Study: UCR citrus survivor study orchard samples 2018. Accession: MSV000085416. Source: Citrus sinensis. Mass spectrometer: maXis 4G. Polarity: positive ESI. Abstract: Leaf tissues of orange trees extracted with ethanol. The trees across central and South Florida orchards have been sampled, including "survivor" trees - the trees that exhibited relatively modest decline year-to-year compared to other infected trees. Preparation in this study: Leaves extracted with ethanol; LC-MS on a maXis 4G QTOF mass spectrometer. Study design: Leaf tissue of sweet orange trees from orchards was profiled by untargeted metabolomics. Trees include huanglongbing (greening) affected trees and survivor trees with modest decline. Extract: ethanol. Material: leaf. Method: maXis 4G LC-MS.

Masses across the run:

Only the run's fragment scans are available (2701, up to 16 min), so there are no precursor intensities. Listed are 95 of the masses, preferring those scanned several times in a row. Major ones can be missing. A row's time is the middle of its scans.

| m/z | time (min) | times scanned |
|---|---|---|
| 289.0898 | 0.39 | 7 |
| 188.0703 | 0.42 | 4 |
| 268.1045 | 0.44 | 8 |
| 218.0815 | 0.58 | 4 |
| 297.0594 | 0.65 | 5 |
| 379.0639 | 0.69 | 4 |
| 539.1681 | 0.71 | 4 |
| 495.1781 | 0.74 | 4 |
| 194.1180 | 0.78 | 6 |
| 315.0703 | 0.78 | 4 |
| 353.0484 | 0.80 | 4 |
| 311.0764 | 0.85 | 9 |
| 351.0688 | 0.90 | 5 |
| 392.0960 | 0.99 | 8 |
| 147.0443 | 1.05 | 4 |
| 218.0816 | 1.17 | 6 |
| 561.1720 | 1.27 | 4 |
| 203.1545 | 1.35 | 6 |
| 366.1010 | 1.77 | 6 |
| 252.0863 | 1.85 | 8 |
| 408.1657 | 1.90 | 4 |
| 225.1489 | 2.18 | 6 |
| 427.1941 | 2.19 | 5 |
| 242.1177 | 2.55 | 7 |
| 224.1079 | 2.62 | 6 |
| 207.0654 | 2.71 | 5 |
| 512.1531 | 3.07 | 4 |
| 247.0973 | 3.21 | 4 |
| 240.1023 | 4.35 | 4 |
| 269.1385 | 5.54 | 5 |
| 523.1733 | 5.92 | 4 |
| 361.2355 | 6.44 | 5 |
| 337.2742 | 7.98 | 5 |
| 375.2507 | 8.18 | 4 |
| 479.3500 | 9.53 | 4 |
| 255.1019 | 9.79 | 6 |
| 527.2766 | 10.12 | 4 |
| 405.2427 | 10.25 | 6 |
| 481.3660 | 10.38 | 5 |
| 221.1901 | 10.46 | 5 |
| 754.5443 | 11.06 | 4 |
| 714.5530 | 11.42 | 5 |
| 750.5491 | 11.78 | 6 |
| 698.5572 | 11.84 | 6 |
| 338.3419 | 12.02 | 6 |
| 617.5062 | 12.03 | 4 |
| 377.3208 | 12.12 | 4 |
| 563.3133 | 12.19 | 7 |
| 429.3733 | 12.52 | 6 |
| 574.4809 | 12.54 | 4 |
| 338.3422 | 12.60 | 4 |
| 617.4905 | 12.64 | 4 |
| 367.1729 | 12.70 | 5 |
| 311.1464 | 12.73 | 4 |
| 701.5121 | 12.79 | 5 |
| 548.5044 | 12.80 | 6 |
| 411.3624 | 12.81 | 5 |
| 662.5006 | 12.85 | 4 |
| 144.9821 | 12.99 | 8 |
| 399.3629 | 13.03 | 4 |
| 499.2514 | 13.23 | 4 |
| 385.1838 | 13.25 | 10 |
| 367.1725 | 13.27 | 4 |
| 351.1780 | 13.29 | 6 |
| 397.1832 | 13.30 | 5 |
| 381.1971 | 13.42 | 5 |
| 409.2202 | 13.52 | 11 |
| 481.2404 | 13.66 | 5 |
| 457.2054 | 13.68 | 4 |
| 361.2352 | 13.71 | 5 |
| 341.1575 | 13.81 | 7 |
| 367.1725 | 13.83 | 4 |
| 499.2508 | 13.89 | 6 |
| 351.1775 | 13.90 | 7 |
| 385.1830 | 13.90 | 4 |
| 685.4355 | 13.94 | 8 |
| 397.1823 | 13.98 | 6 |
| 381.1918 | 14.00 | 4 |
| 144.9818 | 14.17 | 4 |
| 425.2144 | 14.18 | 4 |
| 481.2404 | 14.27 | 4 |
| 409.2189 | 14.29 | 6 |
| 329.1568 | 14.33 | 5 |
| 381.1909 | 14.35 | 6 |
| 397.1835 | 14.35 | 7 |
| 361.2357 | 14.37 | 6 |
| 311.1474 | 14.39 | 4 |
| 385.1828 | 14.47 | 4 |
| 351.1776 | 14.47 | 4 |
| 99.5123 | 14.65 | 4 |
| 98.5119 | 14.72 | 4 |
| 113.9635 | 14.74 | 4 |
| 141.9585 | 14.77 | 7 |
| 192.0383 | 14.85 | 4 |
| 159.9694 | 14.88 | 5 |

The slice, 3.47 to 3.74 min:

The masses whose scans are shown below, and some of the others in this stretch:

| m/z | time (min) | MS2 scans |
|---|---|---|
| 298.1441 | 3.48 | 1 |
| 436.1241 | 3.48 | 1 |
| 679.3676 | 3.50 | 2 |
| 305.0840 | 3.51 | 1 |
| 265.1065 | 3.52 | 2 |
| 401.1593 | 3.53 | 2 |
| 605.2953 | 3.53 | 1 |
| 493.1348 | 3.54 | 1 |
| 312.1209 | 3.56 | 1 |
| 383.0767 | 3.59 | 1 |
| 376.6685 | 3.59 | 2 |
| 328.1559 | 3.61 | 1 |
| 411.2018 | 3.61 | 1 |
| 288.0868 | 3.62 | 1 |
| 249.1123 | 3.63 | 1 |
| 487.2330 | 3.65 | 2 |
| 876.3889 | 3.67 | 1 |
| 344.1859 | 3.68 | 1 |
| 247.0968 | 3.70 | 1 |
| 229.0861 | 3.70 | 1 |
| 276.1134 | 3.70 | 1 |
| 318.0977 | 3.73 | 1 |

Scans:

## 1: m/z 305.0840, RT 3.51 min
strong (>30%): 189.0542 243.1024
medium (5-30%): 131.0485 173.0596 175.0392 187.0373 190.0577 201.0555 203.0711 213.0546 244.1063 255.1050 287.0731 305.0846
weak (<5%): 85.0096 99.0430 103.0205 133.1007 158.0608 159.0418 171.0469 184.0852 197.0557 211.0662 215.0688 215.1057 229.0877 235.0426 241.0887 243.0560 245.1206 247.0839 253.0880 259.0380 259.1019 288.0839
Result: Formula candidates: C16H17O4S+, score 0.34. Precursor loses H2O to 287.0731.

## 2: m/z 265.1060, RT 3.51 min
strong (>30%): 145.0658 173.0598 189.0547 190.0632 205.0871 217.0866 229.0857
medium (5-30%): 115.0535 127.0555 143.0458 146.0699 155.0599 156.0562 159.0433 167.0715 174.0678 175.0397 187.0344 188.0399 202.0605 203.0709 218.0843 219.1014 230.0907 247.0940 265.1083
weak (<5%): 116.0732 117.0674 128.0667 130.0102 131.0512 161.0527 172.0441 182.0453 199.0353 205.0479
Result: C14H17O5+; most likely C14H16O5 as [M+H]+. No structure assigned. (p = 0.81).
Fragment ions:
  115.0535: C9H7+ (loss of C5H10O5)
  145.0658: C10H9O+ (loss of C4H8O4)
  156.0562: C11H8O+•
  159.0433: C10H7O2+ (loss of C4H10O3)
  173.0598: C11H9O2+ (loss of C3H8O3)
  175.0397: C10H7O3+ (loss of C4H10O2)
  189.0547: C11H9O3+ (loss of C3H8O2)
  190.0632: C11H10O3+•
  203.0709: C12H11O3+ (loss of C2H6O2)
  205.0871: C12H13O3+ (loss of C2H4O2)
  217.0866: C13H13O3+ (loss of CH4O2)
  219.1014: C13H15O3+ (loss of CH2O2)
  229.0857: C14H13O3+ (loss of 2 H2O)
  265.1083: precursor

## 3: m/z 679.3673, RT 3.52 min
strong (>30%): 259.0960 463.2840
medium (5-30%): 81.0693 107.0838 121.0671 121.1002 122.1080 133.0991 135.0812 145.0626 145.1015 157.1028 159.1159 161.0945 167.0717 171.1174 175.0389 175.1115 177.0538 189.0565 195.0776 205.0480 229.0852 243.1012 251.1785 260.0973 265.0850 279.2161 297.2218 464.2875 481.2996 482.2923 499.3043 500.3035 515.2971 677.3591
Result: Composition C36H55O12+; not identified further. This scan alone may not settle the call. (p = 0.91).
Fragment ions:
  81.0693: C6H9+
  135.0812: C9H11O+
  145.1015: C11H13+
  159.1159: C12H15+
  171.1174: C13H15+
  175.0389: C10H7O3+
  175.1115: C12H15O+
  177.0538: C10H9O3+
  229.0852: C14H13O3+
  243.1012: C15H15O3+
  251.1785: C19H23+
  259.0960: C15H15O4+
  265.0850: C17H13O3+
  279.2161: C14H31O5+
  297.2218: C21H29O+
  481.2996: C23H45O10+ (loss of C13H10O2)
  499.3043: C30H43O6+ (loss of C6H12O6)

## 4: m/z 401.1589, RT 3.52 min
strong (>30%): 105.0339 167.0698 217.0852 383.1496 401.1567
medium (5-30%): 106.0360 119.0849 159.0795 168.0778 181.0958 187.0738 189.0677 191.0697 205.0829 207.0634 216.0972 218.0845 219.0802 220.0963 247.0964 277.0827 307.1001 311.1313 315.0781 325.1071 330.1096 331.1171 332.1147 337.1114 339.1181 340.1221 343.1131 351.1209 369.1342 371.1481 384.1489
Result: Formula candidates: C21H22N4NaO3+, score 0.10. Precursor loses H2O to 383.1496, CH2O to 371.1481. Low-mass fragments fit 119.0849 C9H11+.

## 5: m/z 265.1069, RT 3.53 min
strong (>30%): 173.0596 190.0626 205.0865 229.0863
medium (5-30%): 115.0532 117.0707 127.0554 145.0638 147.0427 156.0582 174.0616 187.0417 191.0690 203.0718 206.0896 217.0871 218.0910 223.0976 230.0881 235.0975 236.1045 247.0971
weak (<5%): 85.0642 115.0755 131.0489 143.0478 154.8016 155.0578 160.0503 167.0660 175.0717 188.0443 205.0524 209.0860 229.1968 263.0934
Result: C14H17O5+; most likely C14H16O5 as [M+H]+. No structure assigned. (p = 0.82).
Fragment ions:
  117.0707: C9H9+ (loss of C5H8O5)
  145.0638: C10H9O+ (loss of C4H8O4)
  173.0596: C11H9O2+ (loss of C3H8O3)
  190.0626: C11H10O3+•
  205.0865: C12H13O3+ (loss of C2H4O2)
  217.0871: C13H13O3+ (loss of CH4O2)
  223.0976: C12H15O4+ (loss of C2H2O)
  229.0863: C14H13O3+ (loss of 2 H2O)
  235.0975: C13H15O4+ (loss of CH2O)
  247.0971: C14H15O4+ (loss of H2O)

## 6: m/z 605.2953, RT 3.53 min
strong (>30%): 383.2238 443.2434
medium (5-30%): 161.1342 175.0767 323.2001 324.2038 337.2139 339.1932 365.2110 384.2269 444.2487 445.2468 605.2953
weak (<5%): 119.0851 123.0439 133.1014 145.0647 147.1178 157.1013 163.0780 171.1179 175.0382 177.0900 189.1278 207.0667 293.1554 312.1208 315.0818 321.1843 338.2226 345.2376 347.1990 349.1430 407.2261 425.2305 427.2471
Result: C32H45O11+; most likely C32H44O11 as [M+H]+. No structure assigned. (p = 0.73).
Fragment ions:
  323.2001: C22H27O2+
  365.2110: C24H29O3+
  383.2238: C24H31O4+
  425.2305: C26H33O5+ (loss of C6H12O6)
  443.2434: C26H35O6+ (loss of C6H10O5)
  605.2953: precursor
Possible structures for C32H44O11 [M+H]+ (probability):
  CC(=O)OC1C(c2ccc(=O)oc2)C2(C)CCC3C(CCC4CC(OC5OC(CO)C(O)C(O)C5O)CCC43C)C23OC13: 23%
  CC(=O)OC1CC2(O)C3CCC4=CC(OC5OC(CO)C(O)C(O)C5O)CCC4(C)C3CCC2(C)C1c1ccc(=O)oc1: 7%
  something else: 70%

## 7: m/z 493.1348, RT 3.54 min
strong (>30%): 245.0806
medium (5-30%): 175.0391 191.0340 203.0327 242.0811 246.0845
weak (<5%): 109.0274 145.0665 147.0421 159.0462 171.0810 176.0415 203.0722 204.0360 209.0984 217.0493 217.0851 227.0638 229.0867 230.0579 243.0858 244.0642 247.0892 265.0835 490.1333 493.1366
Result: Ion formula probably C23H25O12+. (p = 0.69).
Fragment ions:
  175.0391: C10H7O3+
  191.0340: C10H7O4+
  245.0806: C14H13O4+
  493.1366: precursor

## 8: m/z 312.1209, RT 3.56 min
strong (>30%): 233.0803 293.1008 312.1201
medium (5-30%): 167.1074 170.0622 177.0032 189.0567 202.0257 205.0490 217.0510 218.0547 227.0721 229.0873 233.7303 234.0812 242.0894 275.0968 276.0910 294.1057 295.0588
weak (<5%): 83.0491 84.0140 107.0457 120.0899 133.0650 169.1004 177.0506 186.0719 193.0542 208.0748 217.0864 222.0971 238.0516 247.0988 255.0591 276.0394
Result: C16H19NNaO4+; most likely C16H19NO4 as [M+Na]+. No structure assigned. (p = 0.92). Likely class: Quinolines and derivatives. Another ion of the same compound would help confirm this.
Fragment ions:
  83.0491: C5H7O+
  133.0650: C9H9O+ (loss of C7H10NNaO3)
  167.1074: C10H15O2+ (loss of C6H4NNaO2)
  169.1004: C13H13+ (loss of C3H6NNaO4)
  205.0490: C11H9O4+ (loss of C5H10NNa)
  208.0748: C14H10NO+
  217.0864: C13H13O3+ (loss of C3H6NNaO)
  218.0547: C10H11NaO4+•
  233.0803: C13H13O4+ (loss of C3H6NNa)
  312.1201: precursor

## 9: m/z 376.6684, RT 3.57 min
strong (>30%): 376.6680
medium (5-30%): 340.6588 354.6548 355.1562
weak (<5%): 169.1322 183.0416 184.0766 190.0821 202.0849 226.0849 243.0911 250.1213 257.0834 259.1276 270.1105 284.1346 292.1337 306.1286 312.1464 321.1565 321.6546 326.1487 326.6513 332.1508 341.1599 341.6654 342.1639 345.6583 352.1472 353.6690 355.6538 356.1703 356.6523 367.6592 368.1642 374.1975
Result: Likely inorganic or metal-containing ion. This scan alone may not settle the call. (p = 0.78)

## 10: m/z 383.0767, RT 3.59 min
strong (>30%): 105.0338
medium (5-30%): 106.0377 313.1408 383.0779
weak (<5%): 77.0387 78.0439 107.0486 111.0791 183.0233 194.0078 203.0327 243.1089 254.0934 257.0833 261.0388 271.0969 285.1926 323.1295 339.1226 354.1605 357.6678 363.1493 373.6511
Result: Ion formula probably C20H15O8+. This scan alone may not settle the call. (p = 0.72).
Fragment ions:
  105.0338: C7H5O+
  383.0779: precursor
Possible structures for C20H14O8 [M+H]+ (probability):
  (3,8-diacetyloxy-2-oxochromen-4-yl) benzoate, CC(=O)Oc1c(OC(=O)c2ccccc2)c2cccc(OC(C)=O)c2oc1=O: 12%
  (4,8-diacetyloxy-2-oxochromen-3-yl) benzoate, CC(=O)Oc1c(OC(=O)c2ccccc2)c(=O)oc2c(OC(C)=O)cccc12: 11%
  (4,5-diacetyloxy-2-oxochromen-3-yl) benzoate, CC(=O)Oc1cccc2oc(=O)c(OC(=O)c3ccccc3)c(OC(C)=O)c12: 8%
  (3,7-diacetyloxy-2-oxochromen-4-yl) benzoate, CC(=O)Oc1ccc2c(OC(=O)c3ccccc3)c(OC(C)=O)c(=O)oc2c1: 6%
  (3,5-diacetyloxy-2-oxochromen-4-yl) benzoate, CC(=O)Oc1c(OC(=O)c2ccccc2)c2c(OC(C)=O)cccc2oc1=O: 6%
  something else: 57%

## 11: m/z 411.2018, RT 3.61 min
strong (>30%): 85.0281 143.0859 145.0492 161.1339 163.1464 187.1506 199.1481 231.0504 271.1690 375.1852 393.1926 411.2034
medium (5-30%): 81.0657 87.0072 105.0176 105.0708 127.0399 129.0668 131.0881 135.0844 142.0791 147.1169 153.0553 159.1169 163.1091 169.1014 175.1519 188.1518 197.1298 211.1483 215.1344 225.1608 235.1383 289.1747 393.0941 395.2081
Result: Ion formula probably C21H31O8+.

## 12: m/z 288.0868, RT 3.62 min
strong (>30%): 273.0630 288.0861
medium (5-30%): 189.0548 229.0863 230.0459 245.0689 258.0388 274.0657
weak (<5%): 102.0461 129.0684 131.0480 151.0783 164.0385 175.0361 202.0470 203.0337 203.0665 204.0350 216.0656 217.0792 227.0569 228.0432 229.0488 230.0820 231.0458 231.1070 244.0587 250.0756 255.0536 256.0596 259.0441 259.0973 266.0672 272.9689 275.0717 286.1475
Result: C15H14NO5+; most likely C15H13NO5 as [M+H]+. No structure assigned. This scan alone may not settle the call. (p = 0.93).
Fragment ions:
  189.0548: C11H9O3+ (loss of C4H5NO2)
  216.0656: C12H10NO3+ (loss of C3H4O2)
  229.0863: C14H13O3+ (loss of CHNO2)
  230.0459: C12H8NO4+ (loss of C3H6O)
  258.0388: C13H8NO5+ (loss of C2H6)
  273.0630: C14H11NO5+•
  288.0861: precursor
Possible structures for C15H13NO5 [M+H]+ (probability):
  Citrusinine II, COc1c(O)cc(O)c2c(=O)c3cccc(O)c3n(C)c12: 22%
  COc1c(O)cc(OC)c2c(=O)c3cccc(O)c3[nH]c12 (in silico): 4%
  something else: 74%

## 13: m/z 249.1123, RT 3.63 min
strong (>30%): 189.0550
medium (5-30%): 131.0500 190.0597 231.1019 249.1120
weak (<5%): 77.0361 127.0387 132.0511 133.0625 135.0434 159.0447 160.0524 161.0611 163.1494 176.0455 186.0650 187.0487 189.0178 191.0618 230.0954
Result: C14H17O4+; most likely C14H16O4 as [M+H]+. No structure assigned. (p = 0.99). Likely class: Coumarins and derivatives.
Fragment ions:
  131.0500: C9H7O+ (loss of C5H10O3)
  159.0447: C10H7O2+ (loss of C4H10O2)
  189.0550: C11H9O3+ (loss of C3H8O)
  231.1019: C14H15O3+ (loss of H2O)
  249.1120: precursor
Possible structures for C14H16O4 [M+H]+ (probability):
  COc1ccc2ccc(=O)oc2c1CCC(C)O (in silico): 8%
  7-hydroxy-8-(2-hydroxy-3-methylbutan-2-yl)chromen-2-one, CC(C)C(C)(O)c1c(O)ccc2ccc(=O)oc12: 3%
  something else: 89%

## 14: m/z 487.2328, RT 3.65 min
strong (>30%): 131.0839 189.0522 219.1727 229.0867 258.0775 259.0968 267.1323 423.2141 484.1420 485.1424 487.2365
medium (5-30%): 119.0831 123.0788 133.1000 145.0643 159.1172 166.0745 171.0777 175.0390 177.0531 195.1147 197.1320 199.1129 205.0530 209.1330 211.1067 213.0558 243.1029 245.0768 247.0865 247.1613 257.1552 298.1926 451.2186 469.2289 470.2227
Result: Composition C27H35O8+; not identified further. This scan alone may not settle the call.

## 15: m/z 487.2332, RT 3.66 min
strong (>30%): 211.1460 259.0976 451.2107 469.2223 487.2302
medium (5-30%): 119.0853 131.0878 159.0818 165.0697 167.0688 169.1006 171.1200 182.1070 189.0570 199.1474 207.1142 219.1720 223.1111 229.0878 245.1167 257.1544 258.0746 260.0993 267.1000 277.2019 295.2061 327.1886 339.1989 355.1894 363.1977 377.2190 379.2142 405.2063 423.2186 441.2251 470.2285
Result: Composition C27H35O8+; not identified further. (p = 0.95).
Fragment ions:
  119.0853: C9H11+
  165.0697: C13H9+
  169.1006: C13H13+
  199.1474: C15H19+
  223.1111: C16H15O+
  245.1167: C15H17O3+
  257.1544: C17H21O2+
  258.0746: C11H14O7+•
  259.0976: C15H15O4+
  295.2061: C21H27O+ (loss of C6H8O7)
  355.1894: C22H27O4+ (loss of C5H8O4)
  405.2063: C26H29O4+
  423.2186: C26H31O5+ (loss of CH2O2 + H2O)
  441.2251: C26H33O6+ (loss of CH2O2)
  451.2107: C27H31O6+ (loss of 2 H2O)
  469.2223: C27H33O7+ (loss of H2O)
  487.2302: precursor

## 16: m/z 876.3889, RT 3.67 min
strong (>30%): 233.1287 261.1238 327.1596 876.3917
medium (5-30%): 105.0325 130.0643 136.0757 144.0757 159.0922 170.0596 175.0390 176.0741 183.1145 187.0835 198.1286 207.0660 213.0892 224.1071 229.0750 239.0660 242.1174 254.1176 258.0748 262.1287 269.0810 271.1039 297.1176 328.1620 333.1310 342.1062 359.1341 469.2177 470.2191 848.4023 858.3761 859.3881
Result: Precursor loses H2O to 858.3761. Low-mass fragments fit 130.0643 C9H8N+.

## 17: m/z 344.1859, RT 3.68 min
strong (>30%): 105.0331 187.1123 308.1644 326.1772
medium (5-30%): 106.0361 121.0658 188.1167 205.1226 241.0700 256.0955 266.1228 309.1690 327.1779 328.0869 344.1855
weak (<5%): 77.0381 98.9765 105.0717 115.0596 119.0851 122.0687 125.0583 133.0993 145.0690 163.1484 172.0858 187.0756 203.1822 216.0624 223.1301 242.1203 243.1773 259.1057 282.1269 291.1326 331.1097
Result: Ion formula probably C20H26NO4+. This scan alone may not settle the call. (p = 0.76).
Fragment ions:
  105.0331: C7H5O+
  187.1123: C13H15O+ (loss of C7H11NO3)
  205.1226: C13H17O2+ (loss of C7H9NO2)
  256.0955: C15H14NO3+ (loss of C5H12O)
  308.1644: C20H22NO2+ (loss of 2 H2O)
  344.1855: precursor

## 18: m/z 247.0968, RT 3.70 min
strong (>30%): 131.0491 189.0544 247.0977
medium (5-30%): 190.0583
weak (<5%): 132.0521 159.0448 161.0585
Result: Tentatively 7-methoxy-8-(3-oxobutyl)chromen-2-one, COc1ccc2ccc(=O)oc2c1CCC(C)=O or a related isomer (C14H14O4, [M+H]+). (p = 0.51). Likely class: Coumarins and derivatives.
Fragment ions:
  131.0491: C9H7O+ (loss of C5H8O3)
  189.0544: C11H9O3+ (loss of C3H6O)
  247.0977: precursor
Possible structures for C14H14O4 [M+H]+ (probability):
  7-methoxy-8-(3-oxobutyl)chromen-2-one, COc1ccc2ccc(=O)oc2c1CCC(C)=O: 42%
  something else: 58%

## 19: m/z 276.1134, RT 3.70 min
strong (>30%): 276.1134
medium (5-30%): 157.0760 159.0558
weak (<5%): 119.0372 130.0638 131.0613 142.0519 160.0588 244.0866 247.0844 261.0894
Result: C17H14N3O+; most likely C17H13N3O as [M+H]+. No structure assigned. (p = 0.97). Likely class: Diazanaphthalenes.
Fragment ions:
  131.0613: C8H7N2+ (loss of C9H7NO)
  142.0519: C9H6N2+•
  157.0760: C10H9N2+ (loss of C7H5NO)
  159.0558: C9H7N2O+ (loss of C8H7N)
  261.0894: C16H11N3O+•
  276.1134: precursor

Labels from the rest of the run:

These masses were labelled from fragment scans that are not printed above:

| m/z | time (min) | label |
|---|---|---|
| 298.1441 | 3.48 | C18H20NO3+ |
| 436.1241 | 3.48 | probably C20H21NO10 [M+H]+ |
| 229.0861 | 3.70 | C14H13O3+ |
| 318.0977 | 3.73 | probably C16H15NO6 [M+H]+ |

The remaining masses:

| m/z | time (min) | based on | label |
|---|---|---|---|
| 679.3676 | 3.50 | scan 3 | probably C36H55O12+ |
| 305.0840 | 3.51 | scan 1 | no label |
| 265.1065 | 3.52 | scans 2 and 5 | probably C14H16O5 [M+H]+ |
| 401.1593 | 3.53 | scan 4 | no label |
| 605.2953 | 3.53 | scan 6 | probably C32H44O11 [M+H]+ |
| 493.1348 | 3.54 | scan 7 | tentatively C23H25O12+ |
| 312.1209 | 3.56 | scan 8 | probably C16H19NO4 [M+Na]+ |
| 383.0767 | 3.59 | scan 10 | tentatively C20H15O8+ |
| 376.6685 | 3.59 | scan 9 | probably an inorganic or metal-containing ion |
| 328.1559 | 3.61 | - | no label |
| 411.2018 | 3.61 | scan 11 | tentatively C21H31O8+ |
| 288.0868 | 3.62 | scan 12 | probably C15H13NO5 [M+H]+ |
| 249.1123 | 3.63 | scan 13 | probably C14H16O4 [M+H]+ |
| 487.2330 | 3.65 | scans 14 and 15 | probably C27H35O8+ |
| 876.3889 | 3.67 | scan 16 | no label |
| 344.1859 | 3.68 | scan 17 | tentatively C20H26NO4+ |
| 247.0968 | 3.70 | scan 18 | tentatively 7-methoxy-8-(3-oxobutyl)chromen-2-one or an isomer, C14H14O4 [M+H]+ |
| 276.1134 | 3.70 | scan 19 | probably C17H13N3O [M+H]+ |